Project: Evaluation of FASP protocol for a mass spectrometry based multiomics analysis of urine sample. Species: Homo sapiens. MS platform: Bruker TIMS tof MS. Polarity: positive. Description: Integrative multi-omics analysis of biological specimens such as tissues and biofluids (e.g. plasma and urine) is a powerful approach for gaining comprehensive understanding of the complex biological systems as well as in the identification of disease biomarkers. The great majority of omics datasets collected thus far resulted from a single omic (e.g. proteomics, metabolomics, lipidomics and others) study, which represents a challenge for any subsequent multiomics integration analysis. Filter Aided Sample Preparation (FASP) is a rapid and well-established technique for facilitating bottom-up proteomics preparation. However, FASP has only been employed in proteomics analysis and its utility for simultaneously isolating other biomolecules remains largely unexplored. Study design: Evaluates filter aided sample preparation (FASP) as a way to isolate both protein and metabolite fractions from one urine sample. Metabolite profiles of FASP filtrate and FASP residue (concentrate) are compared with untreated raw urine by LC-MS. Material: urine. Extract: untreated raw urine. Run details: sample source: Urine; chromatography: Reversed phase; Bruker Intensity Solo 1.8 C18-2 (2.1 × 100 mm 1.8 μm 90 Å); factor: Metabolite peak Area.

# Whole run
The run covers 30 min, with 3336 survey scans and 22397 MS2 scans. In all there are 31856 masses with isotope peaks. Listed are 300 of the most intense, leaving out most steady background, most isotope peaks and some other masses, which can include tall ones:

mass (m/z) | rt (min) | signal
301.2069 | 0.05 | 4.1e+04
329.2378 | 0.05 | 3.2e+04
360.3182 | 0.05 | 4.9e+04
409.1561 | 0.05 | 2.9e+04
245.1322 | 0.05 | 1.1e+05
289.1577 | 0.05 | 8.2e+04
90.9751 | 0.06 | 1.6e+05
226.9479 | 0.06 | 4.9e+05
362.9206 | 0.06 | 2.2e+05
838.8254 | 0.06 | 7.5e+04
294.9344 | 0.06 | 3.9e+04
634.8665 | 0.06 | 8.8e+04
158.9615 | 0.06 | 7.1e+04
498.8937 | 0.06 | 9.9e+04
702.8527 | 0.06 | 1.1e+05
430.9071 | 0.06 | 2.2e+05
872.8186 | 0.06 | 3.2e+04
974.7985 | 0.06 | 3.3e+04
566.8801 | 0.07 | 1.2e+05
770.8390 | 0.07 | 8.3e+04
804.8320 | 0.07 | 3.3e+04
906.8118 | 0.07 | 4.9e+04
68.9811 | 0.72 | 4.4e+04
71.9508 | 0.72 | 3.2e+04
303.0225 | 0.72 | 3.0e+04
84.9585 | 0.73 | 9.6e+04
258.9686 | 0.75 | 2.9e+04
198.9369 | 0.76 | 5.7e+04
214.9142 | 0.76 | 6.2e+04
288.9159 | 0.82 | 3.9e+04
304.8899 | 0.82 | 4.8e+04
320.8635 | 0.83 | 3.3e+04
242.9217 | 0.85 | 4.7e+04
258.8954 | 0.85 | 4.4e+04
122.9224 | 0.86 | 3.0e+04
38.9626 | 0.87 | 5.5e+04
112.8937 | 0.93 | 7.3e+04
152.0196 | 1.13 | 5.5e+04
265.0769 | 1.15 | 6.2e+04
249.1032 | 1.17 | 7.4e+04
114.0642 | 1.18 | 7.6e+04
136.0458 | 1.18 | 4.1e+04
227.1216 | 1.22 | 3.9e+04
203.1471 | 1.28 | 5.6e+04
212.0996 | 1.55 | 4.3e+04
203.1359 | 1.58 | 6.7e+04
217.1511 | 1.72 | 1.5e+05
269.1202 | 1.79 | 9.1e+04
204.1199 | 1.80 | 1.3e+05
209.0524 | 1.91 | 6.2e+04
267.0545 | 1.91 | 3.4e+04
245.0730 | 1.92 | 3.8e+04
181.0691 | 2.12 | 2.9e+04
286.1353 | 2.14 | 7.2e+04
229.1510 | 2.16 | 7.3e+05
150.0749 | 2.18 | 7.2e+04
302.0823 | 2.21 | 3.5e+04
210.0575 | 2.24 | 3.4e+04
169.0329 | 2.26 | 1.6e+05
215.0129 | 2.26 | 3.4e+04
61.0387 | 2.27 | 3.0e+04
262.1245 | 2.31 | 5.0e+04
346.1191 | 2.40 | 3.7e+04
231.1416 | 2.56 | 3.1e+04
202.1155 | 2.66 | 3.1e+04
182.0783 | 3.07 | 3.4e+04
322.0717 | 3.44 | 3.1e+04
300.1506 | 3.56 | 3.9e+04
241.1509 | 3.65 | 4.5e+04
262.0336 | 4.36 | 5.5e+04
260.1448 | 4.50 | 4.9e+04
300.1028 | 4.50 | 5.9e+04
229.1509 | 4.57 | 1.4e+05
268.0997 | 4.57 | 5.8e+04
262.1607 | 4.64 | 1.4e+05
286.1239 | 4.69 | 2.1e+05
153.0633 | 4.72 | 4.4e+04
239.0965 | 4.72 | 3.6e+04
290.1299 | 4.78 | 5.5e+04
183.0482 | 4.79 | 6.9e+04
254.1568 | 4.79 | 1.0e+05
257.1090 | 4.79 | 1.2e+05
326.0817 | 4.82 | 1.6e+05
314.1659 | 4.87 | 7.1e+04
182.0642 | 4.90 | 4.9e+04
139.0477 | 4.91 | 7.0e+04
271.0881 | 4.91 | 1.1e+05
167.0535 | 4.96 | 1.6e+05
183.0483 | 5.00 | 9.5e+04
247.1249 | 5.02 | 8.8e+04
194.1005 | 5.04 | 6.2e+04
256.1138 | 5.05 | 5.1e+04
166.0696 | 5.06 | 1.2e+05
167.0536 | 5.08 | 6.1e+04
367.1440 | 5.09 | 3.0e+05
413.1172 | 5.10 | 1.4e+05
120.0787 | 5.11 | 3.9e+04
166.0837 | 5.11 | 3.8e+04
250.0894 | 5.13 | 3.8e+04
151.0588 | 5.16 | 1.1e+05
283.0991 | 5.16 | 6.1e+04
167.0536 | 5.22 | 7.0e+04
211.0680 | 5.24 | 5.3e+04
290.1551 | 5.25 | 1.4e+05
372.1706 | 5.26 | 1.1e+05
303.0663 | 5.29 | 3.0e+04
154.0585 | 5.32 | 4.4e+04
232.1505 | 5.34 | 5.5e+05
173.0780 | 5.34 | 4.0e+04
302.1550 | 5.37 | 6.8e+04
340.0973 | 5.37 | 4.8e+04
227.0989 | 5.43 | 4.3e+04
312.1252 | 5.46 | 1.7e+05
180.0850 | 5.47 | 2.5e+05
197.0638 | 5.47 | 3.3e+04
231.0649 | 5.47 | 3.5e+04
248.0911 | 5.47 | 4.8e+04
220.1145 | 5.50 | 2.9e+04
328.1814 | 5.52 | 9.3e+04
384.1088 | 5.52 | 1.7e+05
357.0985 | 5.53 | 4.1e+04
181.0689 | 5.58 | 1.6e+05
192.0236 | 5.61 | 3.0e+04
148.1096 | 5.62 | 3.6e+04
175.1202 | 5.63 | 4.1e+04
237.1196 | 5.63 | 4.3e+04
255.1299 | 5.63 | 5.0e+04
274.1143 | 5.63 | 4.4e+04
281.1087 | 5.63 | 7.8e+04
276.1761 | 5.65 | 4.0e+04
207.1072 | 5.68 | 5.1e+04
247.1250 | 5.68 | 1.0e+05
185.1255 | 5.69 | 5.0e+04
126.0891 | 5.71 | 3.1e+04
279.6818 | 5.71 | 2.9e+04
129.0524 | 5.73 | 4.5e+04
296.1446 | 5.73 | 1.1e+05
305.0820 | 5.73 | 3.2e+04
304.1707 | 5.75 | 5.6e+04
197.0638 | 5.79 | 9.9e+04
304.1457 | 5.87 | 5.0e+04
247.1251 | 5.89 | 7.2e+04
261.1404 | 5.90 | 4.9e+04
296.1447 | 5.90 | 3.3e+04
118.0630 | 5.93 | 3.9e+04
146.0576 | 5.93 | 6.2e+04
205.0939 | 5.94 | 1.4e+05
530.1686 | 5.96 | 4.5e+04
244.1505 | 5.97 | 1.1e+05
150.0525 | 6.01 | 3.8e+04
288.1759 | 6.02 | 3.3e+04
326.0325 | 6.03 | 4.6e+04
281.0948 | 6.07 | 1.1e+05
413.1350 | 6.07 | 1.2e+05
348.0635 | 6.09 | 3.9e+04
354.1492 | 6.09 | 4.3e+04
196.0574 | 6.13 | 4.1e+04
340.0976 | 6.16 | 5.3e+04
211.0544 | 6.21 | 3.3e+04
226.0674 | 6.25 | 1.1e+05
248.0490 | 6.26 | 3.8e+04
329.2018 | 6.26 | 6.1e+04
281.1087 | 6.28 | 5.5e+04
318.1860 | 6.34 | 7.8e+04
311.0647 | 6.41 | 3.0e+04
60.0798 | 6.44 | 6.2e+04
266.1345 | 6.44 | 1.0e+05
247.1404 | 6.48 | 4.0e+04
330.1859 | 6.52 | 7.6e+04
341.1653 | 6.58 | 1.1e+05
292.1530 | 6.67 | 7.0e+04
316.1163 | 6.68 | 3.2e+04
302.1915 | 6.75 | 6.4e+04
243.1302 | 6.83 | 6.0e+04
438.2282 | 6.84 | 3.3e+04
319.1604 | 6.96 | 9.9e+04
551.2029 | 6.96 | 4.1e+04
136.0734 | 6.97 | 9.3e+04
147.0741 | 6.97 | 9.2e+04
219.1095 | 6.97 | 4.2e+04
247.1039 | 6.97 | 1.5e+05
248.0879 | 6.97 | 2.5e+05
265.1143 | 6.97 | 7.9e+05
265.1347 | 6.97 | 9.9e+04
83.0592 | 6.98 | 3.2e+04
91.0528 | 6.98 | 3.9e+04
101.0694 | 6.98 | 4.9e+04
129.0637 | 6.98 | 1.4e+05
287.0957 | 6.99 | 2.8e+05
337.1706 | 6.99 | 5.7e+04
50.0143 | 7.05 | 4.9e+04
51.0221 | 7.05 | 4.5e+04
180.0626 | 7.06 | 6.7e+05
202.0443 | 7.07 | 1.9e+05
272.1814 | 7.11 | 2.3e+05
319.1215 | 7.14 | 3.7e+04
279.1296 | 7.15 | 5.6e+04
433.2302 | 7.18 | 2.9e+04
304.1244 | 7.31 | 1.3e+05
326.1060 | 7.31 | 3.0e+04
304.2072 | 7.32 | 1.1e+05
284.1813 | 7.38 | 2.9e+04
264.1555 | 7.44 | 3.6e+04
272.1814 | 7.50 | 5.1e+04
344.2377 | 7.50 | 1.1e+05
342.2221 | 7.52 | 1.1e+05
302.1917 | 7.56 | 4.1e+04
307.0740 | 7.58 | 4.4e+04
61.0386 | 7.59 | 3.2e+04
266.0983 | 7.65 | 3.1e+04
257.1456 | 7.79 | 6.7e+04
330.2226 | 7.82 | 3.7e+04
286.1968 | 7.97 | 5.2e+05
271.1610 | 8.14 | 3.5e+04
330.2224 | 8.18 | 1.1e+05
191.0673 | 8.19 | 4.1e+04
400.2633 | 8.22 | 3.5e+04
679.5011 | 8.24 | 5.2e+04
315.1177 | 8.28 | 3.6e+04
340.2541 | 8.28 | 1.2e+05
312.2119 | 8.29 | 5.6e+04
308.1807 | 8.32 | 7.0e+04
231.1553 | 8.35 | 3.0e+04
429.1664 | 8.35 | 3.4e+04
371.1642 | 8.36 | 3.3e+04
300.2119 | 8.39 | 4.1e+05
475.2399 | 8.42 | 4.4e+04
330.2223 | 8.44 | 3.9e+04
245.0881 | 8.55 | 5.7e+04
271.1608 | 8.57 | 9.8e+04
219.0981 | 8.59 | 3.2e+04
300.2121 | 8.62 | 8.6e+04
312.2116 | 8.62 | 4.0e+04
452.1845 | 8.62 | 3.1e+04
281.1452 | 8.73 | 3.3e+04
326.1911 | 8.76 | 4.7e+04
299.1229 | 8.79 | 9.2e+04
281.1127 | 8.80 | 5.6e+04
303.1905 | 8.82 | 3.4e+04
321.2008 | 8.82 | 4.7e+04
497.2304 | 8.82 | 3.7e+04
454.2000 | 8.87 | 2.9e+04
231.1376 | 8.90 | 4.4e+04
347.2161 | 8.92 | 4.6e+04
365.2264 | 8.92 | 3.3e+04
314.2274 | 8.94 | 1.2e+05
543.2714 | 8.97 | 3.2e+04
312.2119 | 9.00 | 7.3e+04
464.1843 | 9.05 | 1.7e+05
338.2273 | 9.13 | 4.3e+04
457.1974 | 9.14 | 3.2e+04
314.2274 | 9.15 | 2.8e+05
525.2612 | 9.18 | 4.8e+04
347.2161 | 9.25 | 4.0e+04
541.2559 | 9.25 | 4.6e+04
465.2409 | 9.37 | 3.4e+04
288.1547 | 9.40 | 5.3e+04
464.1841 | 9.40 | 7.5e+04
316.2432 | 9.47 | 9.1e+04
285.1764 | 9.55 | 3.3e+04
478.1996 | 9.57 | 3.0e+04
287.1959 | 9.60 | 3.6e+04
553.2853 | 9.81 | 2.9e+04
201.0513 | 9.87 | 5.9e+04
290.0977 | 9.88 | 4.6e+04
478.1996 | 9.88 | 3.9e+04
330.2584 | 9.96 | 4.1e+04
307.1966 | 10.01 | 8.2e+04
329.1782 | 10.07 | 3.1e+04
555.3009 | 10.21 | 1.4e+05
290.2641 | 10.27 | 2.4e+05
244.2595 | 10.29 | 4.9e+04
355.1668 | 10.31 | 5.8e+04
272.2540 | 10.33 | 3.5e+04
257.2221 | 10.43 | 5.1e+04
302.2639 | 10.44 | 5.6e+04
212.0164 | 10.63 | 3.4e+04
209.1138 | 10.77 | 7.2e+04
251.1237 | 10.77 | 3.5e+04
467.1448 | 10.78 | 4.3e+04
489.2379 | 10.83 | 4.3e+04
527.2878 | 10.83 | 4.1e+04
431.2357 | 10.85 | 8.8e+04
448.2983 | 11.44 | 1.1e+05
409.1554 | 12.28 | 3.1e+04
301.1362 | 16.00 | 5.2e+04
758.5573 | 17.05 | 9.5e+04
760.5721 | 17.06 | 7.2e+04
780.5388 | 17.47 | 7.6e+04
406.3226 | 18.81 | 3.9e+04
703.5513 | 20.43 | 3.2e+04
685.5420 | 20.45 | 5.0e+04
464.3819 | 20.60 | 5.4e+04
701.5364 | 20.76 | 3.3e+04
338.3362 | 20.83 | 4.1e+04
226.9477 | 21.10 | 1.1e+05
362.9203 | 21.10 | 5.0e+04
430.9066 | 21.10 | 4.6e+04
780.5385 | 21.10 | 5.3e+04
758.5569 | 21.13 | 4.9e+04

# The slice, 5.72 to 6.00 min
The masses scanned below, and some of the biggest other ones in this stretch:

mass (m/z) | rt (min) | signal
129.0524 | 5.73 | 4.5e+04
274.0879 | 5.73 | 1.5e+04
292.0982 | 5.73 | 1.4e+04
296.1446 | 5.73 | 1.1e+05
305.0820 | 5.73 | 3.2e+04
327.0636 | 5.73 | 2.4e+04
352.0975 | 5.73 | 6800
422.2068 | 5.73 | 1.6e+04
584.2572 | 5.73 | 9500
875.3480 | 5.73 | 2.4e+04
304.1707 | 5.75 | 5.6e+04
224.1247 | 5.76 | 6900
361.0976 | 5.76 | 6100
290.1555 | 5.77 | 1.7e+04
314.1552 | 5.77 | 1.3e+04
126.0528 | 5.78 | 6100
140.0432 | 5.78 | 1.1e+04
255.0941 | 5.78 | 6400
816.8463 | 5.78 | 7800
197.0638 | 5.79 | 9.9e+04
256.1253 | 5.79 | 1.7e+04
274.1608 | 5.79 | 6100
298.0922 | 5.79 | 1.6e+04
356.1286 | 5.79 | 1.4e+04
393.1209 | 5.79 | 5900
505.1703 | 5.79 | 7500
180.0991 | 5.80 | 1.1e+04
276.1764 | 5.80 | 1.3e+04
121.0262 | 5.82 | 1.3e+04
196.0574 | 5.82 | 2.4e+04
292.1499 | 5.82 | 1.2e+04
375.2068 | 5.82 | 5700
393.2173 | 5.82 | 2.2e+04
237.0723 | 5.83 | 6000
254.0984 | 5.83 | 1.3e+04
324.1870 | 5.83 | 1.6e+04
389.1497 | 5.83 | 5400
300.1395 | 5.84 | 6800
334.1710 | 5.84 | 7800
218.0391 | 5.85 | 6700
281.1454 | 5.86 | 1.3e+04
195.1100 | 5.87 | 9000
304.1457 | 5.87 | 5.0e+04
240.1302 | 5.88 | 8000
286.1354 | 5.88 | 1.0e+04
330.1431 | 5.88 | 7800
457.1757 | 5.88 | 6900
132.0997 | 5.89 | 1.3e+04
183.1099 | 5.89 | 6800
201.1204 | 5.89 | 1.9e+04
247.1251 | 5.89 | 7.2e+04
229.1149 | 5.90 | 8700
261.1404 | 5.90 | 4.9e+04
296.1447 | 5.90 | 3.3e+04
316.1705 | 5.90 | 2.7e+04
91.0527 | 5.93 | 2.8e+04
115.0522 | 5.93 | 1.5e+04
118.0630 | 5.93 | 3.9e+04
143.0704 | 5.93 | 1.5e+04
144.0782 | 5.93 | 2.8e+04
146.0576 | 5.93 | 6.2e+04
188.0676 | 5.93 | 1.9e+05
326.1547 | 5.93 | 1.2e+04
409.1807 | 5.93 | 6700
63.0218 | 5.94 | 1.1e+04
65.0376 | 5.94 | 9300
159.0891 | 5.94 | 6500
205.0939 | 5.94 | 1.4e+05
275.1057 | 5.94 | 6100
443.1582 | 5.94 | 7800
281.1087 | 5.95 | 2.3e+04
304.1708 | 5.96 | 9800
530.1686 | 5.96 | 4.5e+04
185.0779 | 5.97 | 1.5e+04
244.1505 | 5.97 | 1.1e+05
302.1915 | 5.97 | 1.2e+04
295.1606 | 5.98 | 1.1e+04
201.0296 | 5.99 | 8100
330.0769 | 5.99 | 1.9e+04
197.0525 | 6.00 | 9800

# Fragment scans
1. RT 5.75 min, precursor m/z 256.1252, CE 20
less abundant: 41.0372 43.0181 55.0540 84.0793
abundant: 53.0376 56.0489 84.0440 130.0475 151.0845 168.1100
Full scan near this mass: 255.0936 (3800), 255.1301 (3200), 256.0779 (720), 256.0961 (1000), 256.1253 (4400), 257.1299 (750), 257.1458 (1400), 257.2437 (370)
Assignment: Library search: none. No confident formula. Small ions: 84.0793 C5H10N+, 56.0489 C3H6N+, 55.0540 C4H7+, 43.0181 C2H3O+, 41.0372 C3H5+.

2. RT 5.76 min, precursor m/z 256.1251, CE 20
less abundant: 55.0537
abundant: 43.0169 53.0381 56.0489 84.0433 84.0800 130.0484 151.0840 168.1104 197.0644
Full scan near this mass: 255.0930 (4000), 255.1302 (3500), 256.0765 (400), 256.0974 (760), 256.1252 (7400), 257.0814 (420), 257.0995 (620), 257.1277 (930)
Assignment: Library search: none. Candidate ion formulas, none certain: C11H18N3O4+, score 0.33. Small ions: 84.0800 C5H10N+, 56.0489 C3H6N+, 55.0537 C4H7+, 43.0169 C2H3O+.

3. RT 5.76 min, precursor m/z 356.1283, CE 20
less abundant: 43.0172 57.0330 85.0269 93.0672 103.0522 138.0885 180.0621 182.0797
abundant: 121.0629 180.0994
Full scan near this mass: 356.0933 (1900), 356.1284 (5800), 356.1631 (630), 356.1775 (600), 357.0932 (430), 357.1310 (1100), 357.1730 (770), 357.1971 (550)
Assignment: Ion formula probably C16H22NO8+. A better scan would help confirm this.
Fragment ions:
- 182.0797 = C9H12NO3+
- 180.0994 = C10H14NO2+
- 121.0629 = C8H9O+
- 103.0522 = C8H7+
- 85.0269 = C4H5O2+
- 57.0330 = C3H5O+
- 43.0172 = C2H3O+

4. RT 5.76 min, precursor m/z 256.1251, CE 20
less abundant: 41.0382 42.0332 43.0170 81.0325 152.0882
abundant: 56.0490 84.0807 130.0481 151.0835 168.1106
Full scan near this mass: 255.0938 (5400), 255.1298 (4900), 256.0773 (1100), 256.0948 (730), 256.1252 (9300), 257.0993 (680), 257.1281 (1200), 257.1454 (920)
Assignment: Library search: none. Candidate ion formulas, none certain: C11H18N3O4+, score 0.25. Small ions: 84.0807 C5H10N+, 56.0490 C3H6N+, 43.0170 C2H3O+, 42.0332 C2H4N+, 41.0382 C3H5+.

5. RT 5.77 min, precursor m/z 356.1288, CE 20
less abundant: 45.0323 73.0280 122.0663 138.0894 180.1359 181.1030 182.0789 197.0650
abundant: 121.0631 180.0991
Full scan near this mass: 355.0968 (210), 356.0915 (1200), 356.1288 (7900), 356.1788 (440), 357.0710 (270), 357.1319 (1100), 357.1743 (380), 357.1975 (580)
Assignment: Ion formula probably C16H22NO8+. A better scan would help confirm this.
Fragment ions:
- 197.0650 = C6H13O7+
- 182.0789 = C9H12NO3+
- 180.1359 = C11H18NO+
- 138.0894 = C8H12NO+
- 121.0631 = C8H9O+
- 73.0280 = C3H5O2+
- 45.0323 = C2H5O+

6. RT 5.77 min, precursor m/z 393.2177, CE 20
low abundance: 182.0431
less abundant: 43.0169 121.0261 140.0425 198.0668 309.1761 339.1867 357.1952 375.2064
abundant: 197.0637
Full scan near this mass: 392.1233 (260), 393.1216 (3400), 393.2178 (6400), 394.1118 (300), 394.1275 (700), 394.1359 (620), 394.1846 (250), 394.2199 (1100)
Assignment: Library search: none. No confident formula. Neutral losses: H2O to 375.2064, 2 H2O to 357.1952, 3 H2O to 339.1867. Small ions: 43.0169 C2H3O+.

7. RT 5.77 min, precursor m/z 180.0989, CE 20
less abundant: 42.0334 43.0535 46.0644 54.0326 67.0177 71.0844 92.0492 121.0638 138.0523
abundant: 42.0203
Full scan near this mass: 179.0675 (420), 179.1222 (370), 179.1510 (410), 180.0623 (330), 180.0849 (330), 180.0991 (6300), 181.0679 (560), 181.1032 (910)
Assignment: Comes out with scan 5, whose fragments include this mass, so it may be a piece broken off in the ion source. From this scan alone: Ion formula probably C10H14NO2+. A better scan would help confirm this.
Fragment ions:
- 121.0638 = C8H9O+ (loss of C2H5NO)
- 92.0492 = C6H6N+ (loss of C4H8O2)
- 71.0844 = C5H11+
- 67.0177 = C4H3O+
- 54.0326 = C3H4N+
- 46.0644 = C2H8N+
- 43.0535 = C3H7+
- 42.0334 = C2H4N+
Chance of each structure for C10H13NO2 [M+H]+:
- fusaric acid, CCCCc1ccc(C(=O)O)nc1: 0.14
- not listed: 0.86

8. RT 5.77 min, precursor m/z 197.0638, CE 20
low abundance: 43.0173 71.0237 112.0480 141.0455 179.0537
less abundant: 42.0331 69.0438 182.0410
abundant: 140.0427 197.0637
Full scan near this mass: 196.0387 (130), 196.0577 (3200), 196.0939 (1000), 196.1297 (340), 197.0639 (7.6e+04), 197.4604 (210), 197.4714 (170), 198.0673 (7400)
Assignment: Ion formula C7H9N4O3+; adduct and structure open. A better scan would help confirm this.

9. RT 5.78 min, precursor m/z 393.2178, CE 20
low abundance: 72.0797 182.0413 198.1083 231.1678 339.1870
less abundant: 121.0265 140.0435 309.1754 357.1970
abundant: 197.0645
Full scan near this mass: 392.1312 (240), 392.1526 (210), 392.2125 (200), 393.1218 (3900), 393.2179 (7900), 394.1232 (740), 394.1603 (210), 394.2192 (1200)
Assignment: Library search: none. No confident formula. Neutral losses: 2 H2O to 357.1970. Small ions: 72.0797 C4H10N+.

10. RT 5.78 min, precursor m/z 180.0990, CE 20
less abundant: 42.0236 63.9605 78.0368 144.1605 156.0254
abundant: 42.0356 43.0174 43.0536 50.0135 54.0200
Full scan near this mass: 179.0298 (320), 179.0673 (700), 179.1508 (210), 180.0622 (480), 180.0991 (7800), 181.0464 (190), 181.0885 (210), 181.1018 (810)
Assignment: Elutes with scan 5, which has this ion among its fragments, so it may be a piece broken off in the ion source. Without that clue: Ion formula probably C10H14NO2+. A better scan would help confirm this. Much of the strong signal is not assigned to this ion.

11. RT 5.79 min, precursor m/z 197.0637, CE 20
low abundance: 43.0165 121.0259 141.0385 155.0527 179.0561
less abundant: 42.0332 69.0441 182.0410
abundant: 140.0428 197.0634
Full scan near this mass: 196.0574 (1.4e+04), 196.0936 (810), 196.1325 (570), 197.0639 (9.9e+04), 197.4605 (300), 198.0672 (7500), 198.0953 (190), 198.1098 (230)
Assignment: Ion formula probably C9H10NO4+. The selected precursor is its M+1 isotope peak.

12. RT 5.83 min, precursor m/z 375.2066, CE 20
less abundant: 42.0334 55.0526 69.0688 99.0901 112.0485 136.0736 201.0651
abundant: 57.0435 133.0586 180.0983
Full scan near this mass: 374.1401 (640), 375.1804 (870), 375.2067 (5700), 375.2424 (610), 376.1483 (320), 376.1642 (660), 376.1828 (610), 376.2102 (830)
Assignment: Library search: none. No confident formula. Small ions: 99.0901 C5H11N2+, 69.0688 C5H9+, 57.0435 C2H5N2+, 55.0526 C4H7+, 42.0334 C2H4N+.

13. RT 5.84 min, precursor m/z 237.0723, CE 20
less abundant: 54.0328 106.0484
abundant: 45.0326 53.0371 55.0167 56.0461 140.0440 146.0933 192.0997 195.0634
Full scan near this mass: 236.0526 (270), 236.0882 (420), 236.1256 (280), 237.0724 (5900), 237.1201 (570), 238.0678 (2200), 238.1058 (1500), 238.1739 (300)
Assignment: Ion formula probably C12H13O5+. Another ion of the same compound would help confirm this. Much of the strong signal is not assigned to this ion.

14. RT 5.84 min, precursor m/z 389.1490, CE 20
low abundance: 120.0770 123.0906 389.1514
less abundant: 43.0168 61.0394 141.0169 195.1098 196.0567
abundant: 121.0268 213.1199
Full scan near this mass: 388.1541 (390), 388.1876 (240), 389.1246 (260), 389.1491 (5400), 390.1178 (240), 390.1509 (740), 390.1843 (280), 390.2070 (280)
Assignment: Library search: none. No confident formula. Neutral losses: C6H8O6 to 213.1199. Small ions: 43.0168 C2H3O+.

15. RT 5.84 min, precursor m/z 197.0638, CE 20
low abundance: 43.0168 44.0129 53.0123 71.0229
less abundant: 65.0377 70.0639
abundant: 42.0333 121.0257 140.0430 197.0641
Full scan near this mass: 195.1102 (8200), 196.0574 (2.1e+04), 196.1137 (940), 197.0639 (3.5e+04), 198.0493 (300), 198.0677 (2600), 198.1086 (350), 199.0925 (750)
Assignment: Ion formula C9H10NO4+; adduct and structure open. The selected precursor is its M+1 isotope peak.

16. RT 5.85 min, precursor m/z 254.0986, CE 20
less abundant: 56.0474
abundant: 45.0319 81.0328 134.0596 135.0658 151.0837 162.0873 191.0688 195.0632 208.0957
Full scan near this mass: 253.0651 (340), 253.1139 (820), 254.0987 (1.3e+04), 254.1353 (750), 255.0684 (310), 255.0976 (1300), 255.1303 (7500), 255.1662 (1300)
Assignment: Ion formula probably C12H16NO5+. A better scan would help confirm this.
Fragment ions:
- 208.0957 = C11H14NO3+ (loss of CH2O2)
- 195.0632 = C10H11O4+ (loss of C2H5NO)
- 191.0688 = C11H11O3+ (loss of CH5NO2)
- 135.0658 = C5H11O4+
- 134.0596 = C8H8NO+
- 81.0328 = C5H5O+
- 56.0474 = C3H6N+
- 45.0319 = C2H5O+

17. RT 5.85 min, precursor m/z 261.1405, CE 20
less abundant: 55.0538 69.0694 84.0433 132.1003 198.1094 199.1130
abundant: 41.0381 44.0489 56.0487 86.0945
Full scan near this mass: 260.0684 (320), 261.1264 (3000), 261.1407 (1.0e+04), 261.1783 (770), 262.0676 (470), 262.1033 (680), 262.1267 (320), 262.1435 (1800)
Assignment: [M+H]+ of C11H20N2O5; probably gamma-Glutamylleucine, CC(C)CC(NC(=O)CCC(N)C(=O)O)C(=O)O or a near isomer. A better scan would help confirm this.
Fragment ions:
- 198.1094 = C10H16NO3+ (loss of CH5NO2)
- 132.1003 = C6H14NO2+
- 86.0945 = C5H12N+
- 84.0433 = C4H6NO+
- 69.0694 = C5H9+
- 56.0487 = C3H6N+
- 55.0538 = C4H7+
- 44.0489 = C2H6N+
- 41.0381 = C3H5+
Chance of each structure for C11H20N2O5 [M+H]+:
- gamma-Glutamylleucine, CC(C)CC(NC(=O)CCC(N)C(=O)O)C(=O)O: 0.39
- gamma-Glu-Ile, CCC(C)C(NC(=O)CCC(N)C(=O)O)C(=O)O: 0.04
- CC(C)CC(NC(CCC(N)=O)C(=O)O)C(=O)O: 0.03
- not listed: 0.54

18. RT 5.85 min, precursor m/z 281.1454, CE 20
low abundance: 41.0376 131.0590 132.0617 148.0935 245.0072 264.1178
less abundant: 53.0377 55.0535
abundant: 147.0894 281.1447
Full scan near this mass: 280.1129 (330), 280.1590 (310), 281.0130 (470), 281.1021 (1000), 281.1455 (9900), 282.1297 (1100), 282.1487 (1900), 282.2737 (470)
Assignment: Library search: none. No confident formula. Small ions: 55.0535 C4H7+, 41.0376 C3H5+.

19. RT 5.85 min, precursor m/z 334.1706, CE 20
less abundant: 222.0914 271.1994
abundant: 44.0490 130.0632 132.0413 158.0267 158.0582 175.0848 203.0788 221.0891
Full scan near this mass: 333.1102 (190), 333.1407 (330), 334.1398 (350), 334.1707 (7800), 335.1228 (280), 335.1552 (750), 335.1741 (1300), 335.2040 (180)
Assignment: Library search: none. No confident formula. Small ions: 44.0490 C2H6N+.

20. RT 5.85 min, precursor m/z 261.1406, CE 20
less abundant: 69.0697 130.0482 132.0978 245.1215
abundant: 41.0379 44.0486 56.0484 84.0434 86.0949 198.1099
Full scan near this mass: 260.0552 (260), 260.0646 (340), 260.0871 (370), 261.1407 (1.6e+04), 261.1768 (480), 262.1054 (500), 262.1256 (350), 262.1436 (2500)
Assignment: [M+H]+ of C11H20N2O5; probably gamma-Glutamylleucine, CC(C)CC(NC(=O)CCC(N)C(=O)O)C(=O)O or a near isomer. A better scan would help confirm this.
Fragment ions:
- 198.1099 = C10H16NO3+ (loss of CH5NO2)
- 130.0482 = C5H8NO3+
- 86.0949 = C5H12N+
- 84.0434 = C4H6NO+
- 69.0697 = C5H9+
- 56.0484 = C3H6N+
- 44.0486 = C2H6N+
- 41.0379 = C3H5+
Chance of each structure for C11H20N2O5 [M+H]+:
- gamma-Glutamylleucine, CC(C)CC(NC(=O)CCC(N)C(=O)O)C(=O)O: 0.39
- gamma-Glu-Ile, CCC(C)C(NC(=O)CCC(N)C(=O)O)C(=O)O: 0.04
- CC(C)CC(NC(CCC(N)=O)C(=O)O)C(=O)O: 0.03
- not listed: 0.54

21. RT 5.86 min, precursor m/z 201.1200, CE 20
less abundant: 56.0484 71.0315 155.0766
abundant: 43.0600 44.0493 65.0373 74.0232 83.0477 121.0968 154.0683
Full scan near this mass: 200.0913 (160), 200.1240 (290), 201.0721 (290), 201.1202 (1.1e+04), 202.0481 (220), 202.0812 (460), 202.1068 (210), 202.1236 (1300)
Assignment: Ion formula probably C9H17N2O3+. A better scan would help confirm this.
Fragment ions:
- 121.0968 = C4H13N2O2+ (loss of C5H4O)
- 83.0477 = C5H7O+
- 74.0232 = C2H4NO2+
- 65.0373 = C5H5+
- 56.0484 = C3H6N+
- 44.0493 = C2H6N+

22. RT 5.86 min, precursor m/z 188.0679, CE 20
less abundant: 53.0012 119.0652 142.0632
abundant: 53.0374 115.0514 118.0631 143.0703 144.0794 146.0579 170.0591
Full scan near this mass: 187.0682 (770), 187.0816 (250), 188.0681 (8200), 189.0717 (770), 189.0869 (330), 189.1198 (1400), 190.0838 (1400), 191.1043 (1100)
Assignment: Ion formula probably C11H10NO2+.
Fragment ions:
- 170.0591 = C11H8NO+ (loss of H2O)
- 146.0579 = C9H8NO+ (loss of C2H2O)
- 144.0794 = C10H10N+ (loss of CO2)
- 142.0632 = C10H8N+ (loss of CH2O2)
- 118.0631 = C8H8N+ (loss of C3H2O2)
- 53.0374 = C4H5+
- 53.0012 = C3HO+

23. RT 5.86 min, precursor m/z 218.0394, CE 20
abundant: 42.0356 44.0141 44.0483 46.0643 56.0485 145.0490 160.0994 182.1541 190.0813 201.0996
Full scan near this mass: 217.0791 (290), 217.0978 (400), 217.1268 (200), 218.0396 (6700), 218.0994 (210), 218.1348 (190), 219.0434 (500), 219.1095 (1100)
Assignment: Ion formula C9H9NNaO4+; adduct and structure open. Another ion of the same compound would help confirm this. Much of the strong signal is not assigned to this ion.

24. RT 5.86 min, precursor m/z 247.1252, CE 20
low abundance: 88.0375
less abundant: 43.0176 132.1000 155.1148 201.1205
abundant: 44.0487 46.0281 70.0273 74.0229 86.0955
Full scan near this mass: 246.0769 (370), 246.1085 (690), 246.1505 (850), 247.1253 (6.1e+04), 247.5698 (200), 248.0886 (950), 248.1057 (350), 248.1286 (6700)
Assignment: Ion C10H19N2O5+, likely [M+H]+ of C10H18N2O5; structure open. A better scan would help confirm this.
Fragment ions:
- 201.1205 = C9H17N2O3+ (loss of CH2O2)
- 132.1000 = C6H14NO2+
- 88.0375 = C3H6NO2+
- 86.0955 = C5H12N+
- 74.0229 = C2H4NO2+
- 70.0273 = C3H4NO+
- 46.0281 = CH4NO+
- 44.0487 = C2H6N+
- 43.0176 = C2H3O+
Chance of each structure for C10H18N2O5 [M+H]+:
- beta-Aspartylleucine, CC(C)CC(NC(=O)CC(N)C(=O)O)C(=O)O: 0.32
- not listed: 0.68

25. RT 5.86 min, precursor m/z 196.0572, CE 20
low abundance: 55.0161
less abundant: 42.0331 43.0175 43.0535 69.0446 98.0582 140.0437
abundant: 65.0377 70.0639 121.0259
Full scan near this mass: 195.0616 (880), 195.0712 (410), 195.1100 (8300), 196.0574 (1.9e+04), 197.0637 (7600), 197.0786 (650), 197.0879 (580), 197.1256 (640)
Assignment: Ion C9H10NO4+, likely [M+H]+ of C9H9NO4; structure open.
Fragment ions:
- 121.0259 = C7H5O2+ (loss of C2H5NO2)
- 98.0582 = C5H8NO+ (loss of C4H2O3)
- 65.0377 = C5H5+
- 55.0161 = C3H3O+
- 43.0535 = C3H7+
- 43.0175 = C2H3O+
- 42.0331 = C2H4N+
Chance of each structure for C9H9NO4 [M+H]+:
- Salicyluric acid, O=C(O)CNC(=O)c1ccccc1O: 0.09
- 2-(methylcarbamoyloxy)benzoic acid, CNC(=O)Oc1ccccc1C(=O)O: 0.07
- not listed: 0.84

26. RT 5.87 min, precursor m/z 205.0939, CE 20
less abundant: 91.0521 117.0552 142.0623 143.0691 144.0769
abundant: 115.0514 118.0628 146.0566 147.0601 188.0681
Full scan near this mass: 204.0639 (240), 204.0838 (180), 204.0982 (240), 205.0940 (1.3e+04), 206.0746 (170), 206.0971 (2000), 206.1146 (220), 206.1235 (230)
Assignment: Likely Tryptophan, NC(Cc1c[nH]c2ccccc12)C(=O)O (C11H12N2O2, [M+H]+).
Fragment ions:
- 188.0681 = C11H10NO2+ (loss of NH3)
- 118.0628 = C8H8N+ (piece *c1c[nH]c2ccccc12)
- 115.0514 = C4H7N2O2+ (loss of C7H6)
- 91.0521 = C7H7+
Chance of each structure for C11H12N2O2 [M+H]+:
- Tryptophan, NC(Cc1c[nH]c2ccccc12)C(=O)O: 0.80
- not listed: 0.20

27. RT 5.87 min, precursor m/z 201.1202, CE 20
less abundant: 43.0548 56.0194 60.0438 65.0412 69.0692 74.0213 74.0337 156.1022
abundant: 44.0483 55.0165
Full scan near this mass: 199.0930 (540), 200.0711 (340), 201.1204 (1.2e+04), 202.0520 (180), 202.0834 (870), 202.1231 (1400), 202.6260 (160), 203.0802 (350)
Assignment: Comes out with scan 24, which has this ion among its fragments, so it may be a piece formed before the scan. Without that clue: Ion formula probably C9H17N2O3+. A better scan would help confirm this.
Fragment ions:
- 156.1022 = C8H14NO2+ (loss of CH3NO)
- 69.0692 = C5H9+
- 60.0438 = C2H6NO+
- 55.0165 = C3H3O+
- 44.0483 = C2H6N+
- 43.0548 = C3H7+

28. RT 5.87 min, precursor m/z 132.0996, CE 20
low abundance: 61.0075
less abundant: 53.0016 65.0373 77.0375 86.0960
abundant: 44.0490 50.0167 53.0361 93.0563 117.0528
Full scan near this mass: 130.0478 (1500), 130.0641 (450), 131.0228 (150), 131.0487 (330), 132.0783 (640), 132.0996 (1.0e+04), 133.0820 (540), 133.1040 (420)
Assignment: Elutes with scan 24, which has this ion among its fragments, so it may be a piece formed before the scan. From this scan alone: Ion formula C6H14NO2+; adduct and structure open. A better scan would help confirm this.

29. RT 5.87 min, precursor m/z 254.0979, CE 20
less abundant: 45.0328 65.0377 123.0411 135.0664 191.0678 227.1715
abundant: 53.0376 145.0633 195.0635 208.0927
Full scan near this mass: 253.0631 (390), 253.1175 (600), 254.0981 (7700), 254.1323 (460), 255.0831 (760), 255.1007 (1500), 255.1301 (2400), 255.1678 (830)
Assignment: Ion formula probably C12H16NO5+. A better scan would help confirm this.
Fragment ions:
- 195.0635 = C10H11O4+ (loss of C2H5NO)
- 191.0678 = C11H11O3+ (loss of CH5NO2)
- 145.0633 = C10H9O+
- 65.0377 = C5H5+
- 53.0376 = C4H5+
- 45.0328 = C2H5O+

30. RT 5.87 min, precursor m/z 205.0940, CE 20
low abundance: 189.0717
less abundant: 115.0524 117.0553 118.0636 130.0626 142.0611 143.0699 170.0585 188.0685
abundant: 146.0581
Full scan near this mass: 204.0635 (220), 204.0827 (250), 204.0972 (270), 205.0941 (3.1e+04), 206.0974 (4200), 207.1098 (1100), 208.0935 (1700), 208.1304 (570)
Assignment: Tentatively Tryptophan, NC(Cc1c[nH]c2ccccc12)C(=O)O (C11H12N2O2, [M+H]+). Class: Indoles and derivatives. A better scan would help confirm this.
Fragment ions:
- 188.0685 = C11H10NO2+ (loss of NH3)
- 170.0585 = C11H8NO+ (loss of H2O + NH3)
- 146.0581 = C9H8NO+ (loss of C2H5NO)
- 130.0626 = C9H8N+ (loss of C2H5NO2)
- 118.0636 = C8H8N+ (loss of C3H5NO2)
- 115.0524 = C9H7+ (loss of C2H6N2O2)
Chance of each structure for C11H12N2O2 [M+H]+:
- Tryptophan, NC(Cc1c[nH]c2ccccc12)C(=O)O: 0.67
- not listed: 0.33

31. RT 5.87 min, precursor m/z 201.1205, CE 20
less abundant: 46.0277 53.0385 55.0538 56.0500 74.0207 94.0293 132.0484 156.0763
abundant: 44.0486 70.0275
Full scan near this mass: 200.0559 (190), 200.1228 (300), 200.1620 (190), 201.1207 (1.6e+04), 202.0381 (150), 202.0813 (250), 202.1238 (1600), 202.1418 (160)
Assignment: Comes out with scan 24, which has this ion among its fragments, so it may be a piece broken off in the ion source. From this scan alone: Ion formula probably C9H17N2O3+. A better scan would help confirm this.
Fragment ions:
- 94.0293 = C5H4NO+
- 70.0275 = C3H4NO+
- 56.0500 = C3H6N+
- 55.0538 = C4H7+
- 53.0385 = C4H5+
- 46.0277 = CH4NO+
- 44.0486 = C2H6N+

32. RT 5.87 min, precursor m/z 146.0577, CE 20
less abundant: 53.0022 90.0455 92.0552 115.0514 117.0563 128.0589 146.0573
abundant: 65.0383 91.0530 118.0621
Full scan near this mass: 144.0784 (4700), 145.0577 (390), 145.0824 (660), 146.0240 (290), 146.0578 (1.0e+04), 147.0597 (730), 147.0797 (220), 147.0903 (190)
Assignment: Comes out with scan 30, which has this ion among its fragments, so it may be a piece formed before the scan. Without that clue: Ion formula C9H8NO+; adduct and structure open. Possibly formed in the source.

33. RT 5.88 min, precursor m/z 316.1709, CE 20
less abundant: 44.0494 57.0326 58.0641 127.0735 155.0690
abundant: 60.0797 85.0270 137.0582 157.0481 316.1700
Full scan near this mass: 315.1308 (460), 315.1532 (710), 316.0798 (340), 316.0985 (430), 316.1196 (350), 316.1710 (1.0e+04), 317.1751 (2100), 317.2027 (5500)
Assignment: Ion formula probably C15H26NO6+.
Fragment ions:
- 157.0481 = C7H9O4+
- 155.0690 = C8H11O3+
- 137.0582 = C8H9O2+
- 127.0735 = C7H11O2+
- 85.0270 = C4H5O2+
- 60.0797 = C3H10N+
- 58.0641 = C3H8N+
- 57.0326 = C3H5O+
- 44.0494 = C2H6N+

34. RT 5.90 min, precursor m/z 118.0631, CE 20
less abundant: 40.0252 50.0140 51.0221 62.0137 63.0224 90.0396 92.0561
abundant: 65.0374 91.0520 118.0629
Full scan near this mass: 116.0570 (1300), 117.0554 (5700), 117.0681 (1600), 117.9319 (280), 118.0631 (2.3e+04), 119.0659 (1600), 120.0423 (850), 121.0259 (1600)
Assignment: Comes out with scan 26, which has this ion among its fragments, so it may be a piece broken off in the ion source. Without that clue: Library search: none. Candidate ion formulas, none certain: C8H8N+, score 0.59. Top candidate: [M+H]+ of C8H7N. Assuming C8H8N+: assigned ions: 91.0520 C7H7+, 65.0374 C5H5+, 63.0224 C5H3+, 51.0221 C4H3+. Neutral losses: HCN to 91.0520.

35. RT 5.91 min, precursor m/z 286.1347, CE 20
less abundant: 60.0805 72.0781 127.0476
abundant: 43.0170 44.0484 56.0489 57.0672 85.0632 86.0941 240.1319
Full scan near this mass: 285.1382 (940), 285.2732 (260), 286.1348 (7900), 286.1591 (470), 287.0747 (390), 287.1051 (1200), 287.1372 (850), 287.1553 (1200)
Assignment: Ion C12H20N3O5+, likely [M+H-H2O]+ of C12H21N3O6; structure open. Another ion of the same compound would help confirm this.
Fragment ions:
- 240.1319 = C11H18N3O3+ (loss of CH2O2)
- 127.0476 = C5H7N2O2+
- 86.0941 = C5H12N+
- 60.0805 = C3H10N+
- 56.0489 = C3H6N+
- 44.0484 = C2H6N+
- 43.0170 = C2H3O+

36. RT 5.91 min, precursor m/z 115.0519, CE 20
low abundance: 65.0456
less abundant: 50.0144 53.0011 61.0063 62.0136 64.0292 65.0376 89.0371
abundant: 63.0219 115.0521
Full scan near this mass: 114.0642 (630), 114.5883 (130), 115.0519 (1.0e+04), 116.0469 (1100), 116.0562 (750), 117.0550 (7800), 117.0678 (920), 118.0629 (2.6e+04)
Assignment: Comes out with scan 26, whose fragments include this mass, so it may be a piece broken off in the ion source. Going by this scan only: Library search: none. No confident formula.

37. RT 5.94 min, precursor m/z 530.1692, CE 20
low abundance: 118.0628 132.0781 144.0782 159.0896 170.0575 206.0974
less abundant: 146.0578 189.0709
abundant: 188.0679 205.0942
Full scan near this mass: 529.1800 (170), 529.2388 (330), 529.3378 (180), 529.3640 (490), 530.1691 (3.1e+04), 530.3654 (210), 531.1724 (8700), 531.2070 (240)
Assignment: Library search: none. Candidate ion formulas, none certain: C19H32NO16+, score 0.38.

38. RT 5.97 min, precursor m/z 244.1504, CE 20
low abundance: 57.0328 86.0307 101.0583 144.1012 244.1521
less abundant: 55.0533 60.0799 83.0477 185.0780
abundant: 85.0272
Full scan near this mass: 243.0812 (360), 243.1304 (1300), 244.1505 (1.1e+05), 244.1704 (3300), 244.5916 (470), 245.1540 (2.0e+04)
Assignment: Ion formula C12H22NO4+; adduct and structure open.
Fragment ions:
- 244.1521 = C12H22NO4+ precursor
- 185.0780 = C9H13O4+ (loss of C3H9N)
- 101.0583 = C5H9O2+
- 85.0272 = C4H5O2+
- 83.0477 = C5H7O+
- 60.0799 = C3H10N+
- 57.0328 = C3H5O+
- 55.0533 = C4H7+

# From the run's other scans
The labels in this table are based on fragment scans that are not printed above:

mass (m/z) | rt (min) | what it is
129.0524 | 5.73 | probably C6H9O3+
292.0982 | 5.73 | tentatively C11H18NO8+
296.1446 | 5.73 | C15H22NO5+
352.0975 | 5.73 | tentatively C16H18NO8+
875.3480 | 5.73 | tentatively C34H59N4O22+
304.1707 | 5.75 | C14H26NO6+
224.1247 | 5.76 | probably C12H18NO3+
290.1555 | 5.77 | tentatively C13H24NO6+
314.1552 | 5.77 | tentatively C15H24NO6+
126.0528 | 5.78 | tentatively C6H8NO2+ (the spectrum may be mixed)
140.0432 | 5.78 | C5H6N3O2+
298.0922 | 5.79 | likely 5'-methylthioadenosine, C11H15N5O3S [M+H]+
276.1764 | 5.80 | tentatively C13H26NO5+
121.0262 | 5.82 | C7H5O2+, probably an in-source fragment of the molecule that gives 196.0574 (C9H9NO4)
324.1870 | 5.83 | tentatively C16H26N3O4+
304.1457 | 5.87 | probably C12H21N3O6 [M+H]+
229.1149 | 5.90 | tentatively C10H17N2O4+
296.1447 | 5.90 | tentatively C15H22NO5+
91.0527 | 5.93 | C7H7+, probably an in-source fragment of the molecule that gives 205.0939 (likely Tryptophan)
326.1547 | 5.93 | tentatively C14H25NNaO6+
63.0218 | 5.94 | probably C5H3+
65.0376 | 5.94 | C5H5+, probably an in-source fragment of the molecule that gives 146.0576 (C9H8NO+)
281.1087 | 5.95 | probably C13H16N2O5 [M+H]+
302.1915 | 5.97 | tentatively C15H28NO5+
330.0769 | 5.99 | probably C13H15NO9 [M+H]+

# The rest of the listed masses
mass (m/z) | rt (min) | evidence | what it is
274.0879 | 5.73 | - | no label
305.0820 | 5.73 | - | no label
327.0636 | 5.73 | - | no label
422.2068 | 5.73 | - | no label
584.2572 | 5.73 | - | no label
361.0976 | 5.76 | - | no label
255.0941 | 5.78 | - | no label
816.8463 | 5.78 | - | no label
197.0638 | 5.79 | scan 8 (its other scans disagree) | probably C7H9N4O3+
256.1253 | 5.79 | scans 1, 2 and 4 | no label
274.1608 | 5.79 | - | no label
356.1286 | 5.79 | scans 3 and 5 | tentatively C16H22NO8+
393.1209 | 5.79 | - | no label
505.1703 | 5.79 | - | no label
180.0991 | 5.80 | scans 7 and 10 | tentatively C10H14NO2+
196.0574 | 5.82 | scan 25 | probably C9H9NO4 [M+H]+
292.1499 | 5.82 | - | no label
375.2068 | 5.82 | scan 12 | no label
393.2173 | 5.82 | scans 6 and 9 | no label
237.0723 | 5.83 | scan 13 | tentatively C12H13O5+ (the spectrum may be mixed)
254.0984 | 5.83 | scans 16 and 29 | tentatively C12H16NO5+
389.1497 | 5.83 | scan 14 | no label
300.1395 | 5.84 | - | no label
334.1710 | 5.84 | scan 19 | no label
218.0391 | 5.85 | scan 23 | probably C9H9NNaO4+ (the spectrum may be mixed)
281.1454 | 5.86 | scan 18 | no label
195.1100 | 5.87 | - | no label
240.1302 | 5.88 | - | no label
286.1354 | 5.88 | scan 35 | probably C12H21N3O6 [M+H-H2O]+
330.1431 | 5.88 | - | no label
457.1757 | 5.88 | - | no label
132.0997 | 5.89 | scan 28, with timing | C6H14NO2+, probably an in-source fragment of the molecule that gives 247.1251 (C10H18N2O5)
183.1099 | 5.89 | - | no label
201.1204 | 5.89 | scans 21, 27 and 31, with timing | C9H17N2O3+, probably an in-source fragment of the molecule that gives 247.1251 (C10H18N2O5)
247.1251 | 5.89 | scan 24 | probably C10H18N2O5 [M+H]+
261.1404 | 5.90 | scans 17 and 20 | likely gamma-Glutamylleucine or an isomer, C11H20N2O5 [M+H]+
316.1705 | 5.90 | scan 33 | tentatively C15H26NO6+
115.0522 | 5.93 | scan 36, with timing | probably an in-source fragment of the molecule that gives 205.0939 (likely Tryptophan)
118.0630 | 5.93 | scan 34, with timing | probably an in-source fragment of the molecule that gives 205.0939 (likely Tryptophan)
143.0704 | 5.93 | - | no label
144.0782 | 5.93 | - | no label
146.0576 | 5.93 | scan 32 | probably C9H8NO+
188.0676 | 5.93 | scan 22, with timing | probably [M+H-NH3]+ of the molecule that gives 205.0939 (likely Tryptophan)
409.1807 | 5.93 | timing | probably [2M+H]+ of the molecule that gives 205.0939 (likely Tryptophan)
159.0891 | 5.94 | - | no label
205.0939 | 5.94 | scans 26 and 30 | likely Tryptophan, C11H12N2O2 [M+H]+
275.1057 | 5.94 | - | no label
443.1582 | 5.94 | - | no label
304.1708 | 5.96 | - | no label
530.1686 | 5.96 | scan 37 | no label
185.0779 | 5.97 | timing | probably an in-source fragment of the molecule that gives 244.1505 (C12H22NO4+)
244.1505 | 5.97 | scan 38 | C12H22NO4+
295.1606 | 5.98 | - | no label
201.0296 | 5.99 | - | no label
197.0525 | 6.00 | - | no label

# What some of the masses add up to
- At 5.82 min, 2 masses probably come from one molecule, C9H9NO4: 196.0574 [M+H]+ and 121.0262 fragment.
- At 5.89 min, 3 masses probably come from one molecule, C10H18N2O5: 247.1251 [M+H]+, 132.0997 fragment and 201.1204 fragment.
- At 5.94 min, 6 masses probably come from one molecule, likely Tryptophan (C11H12N2O2): 205.0939 [M+H]+, 409.1807 [2M+H]+, 188.0676 [M+H-NH3]+, 91.0527 fragment, 115.0522 fragment and 118.0630 fragment.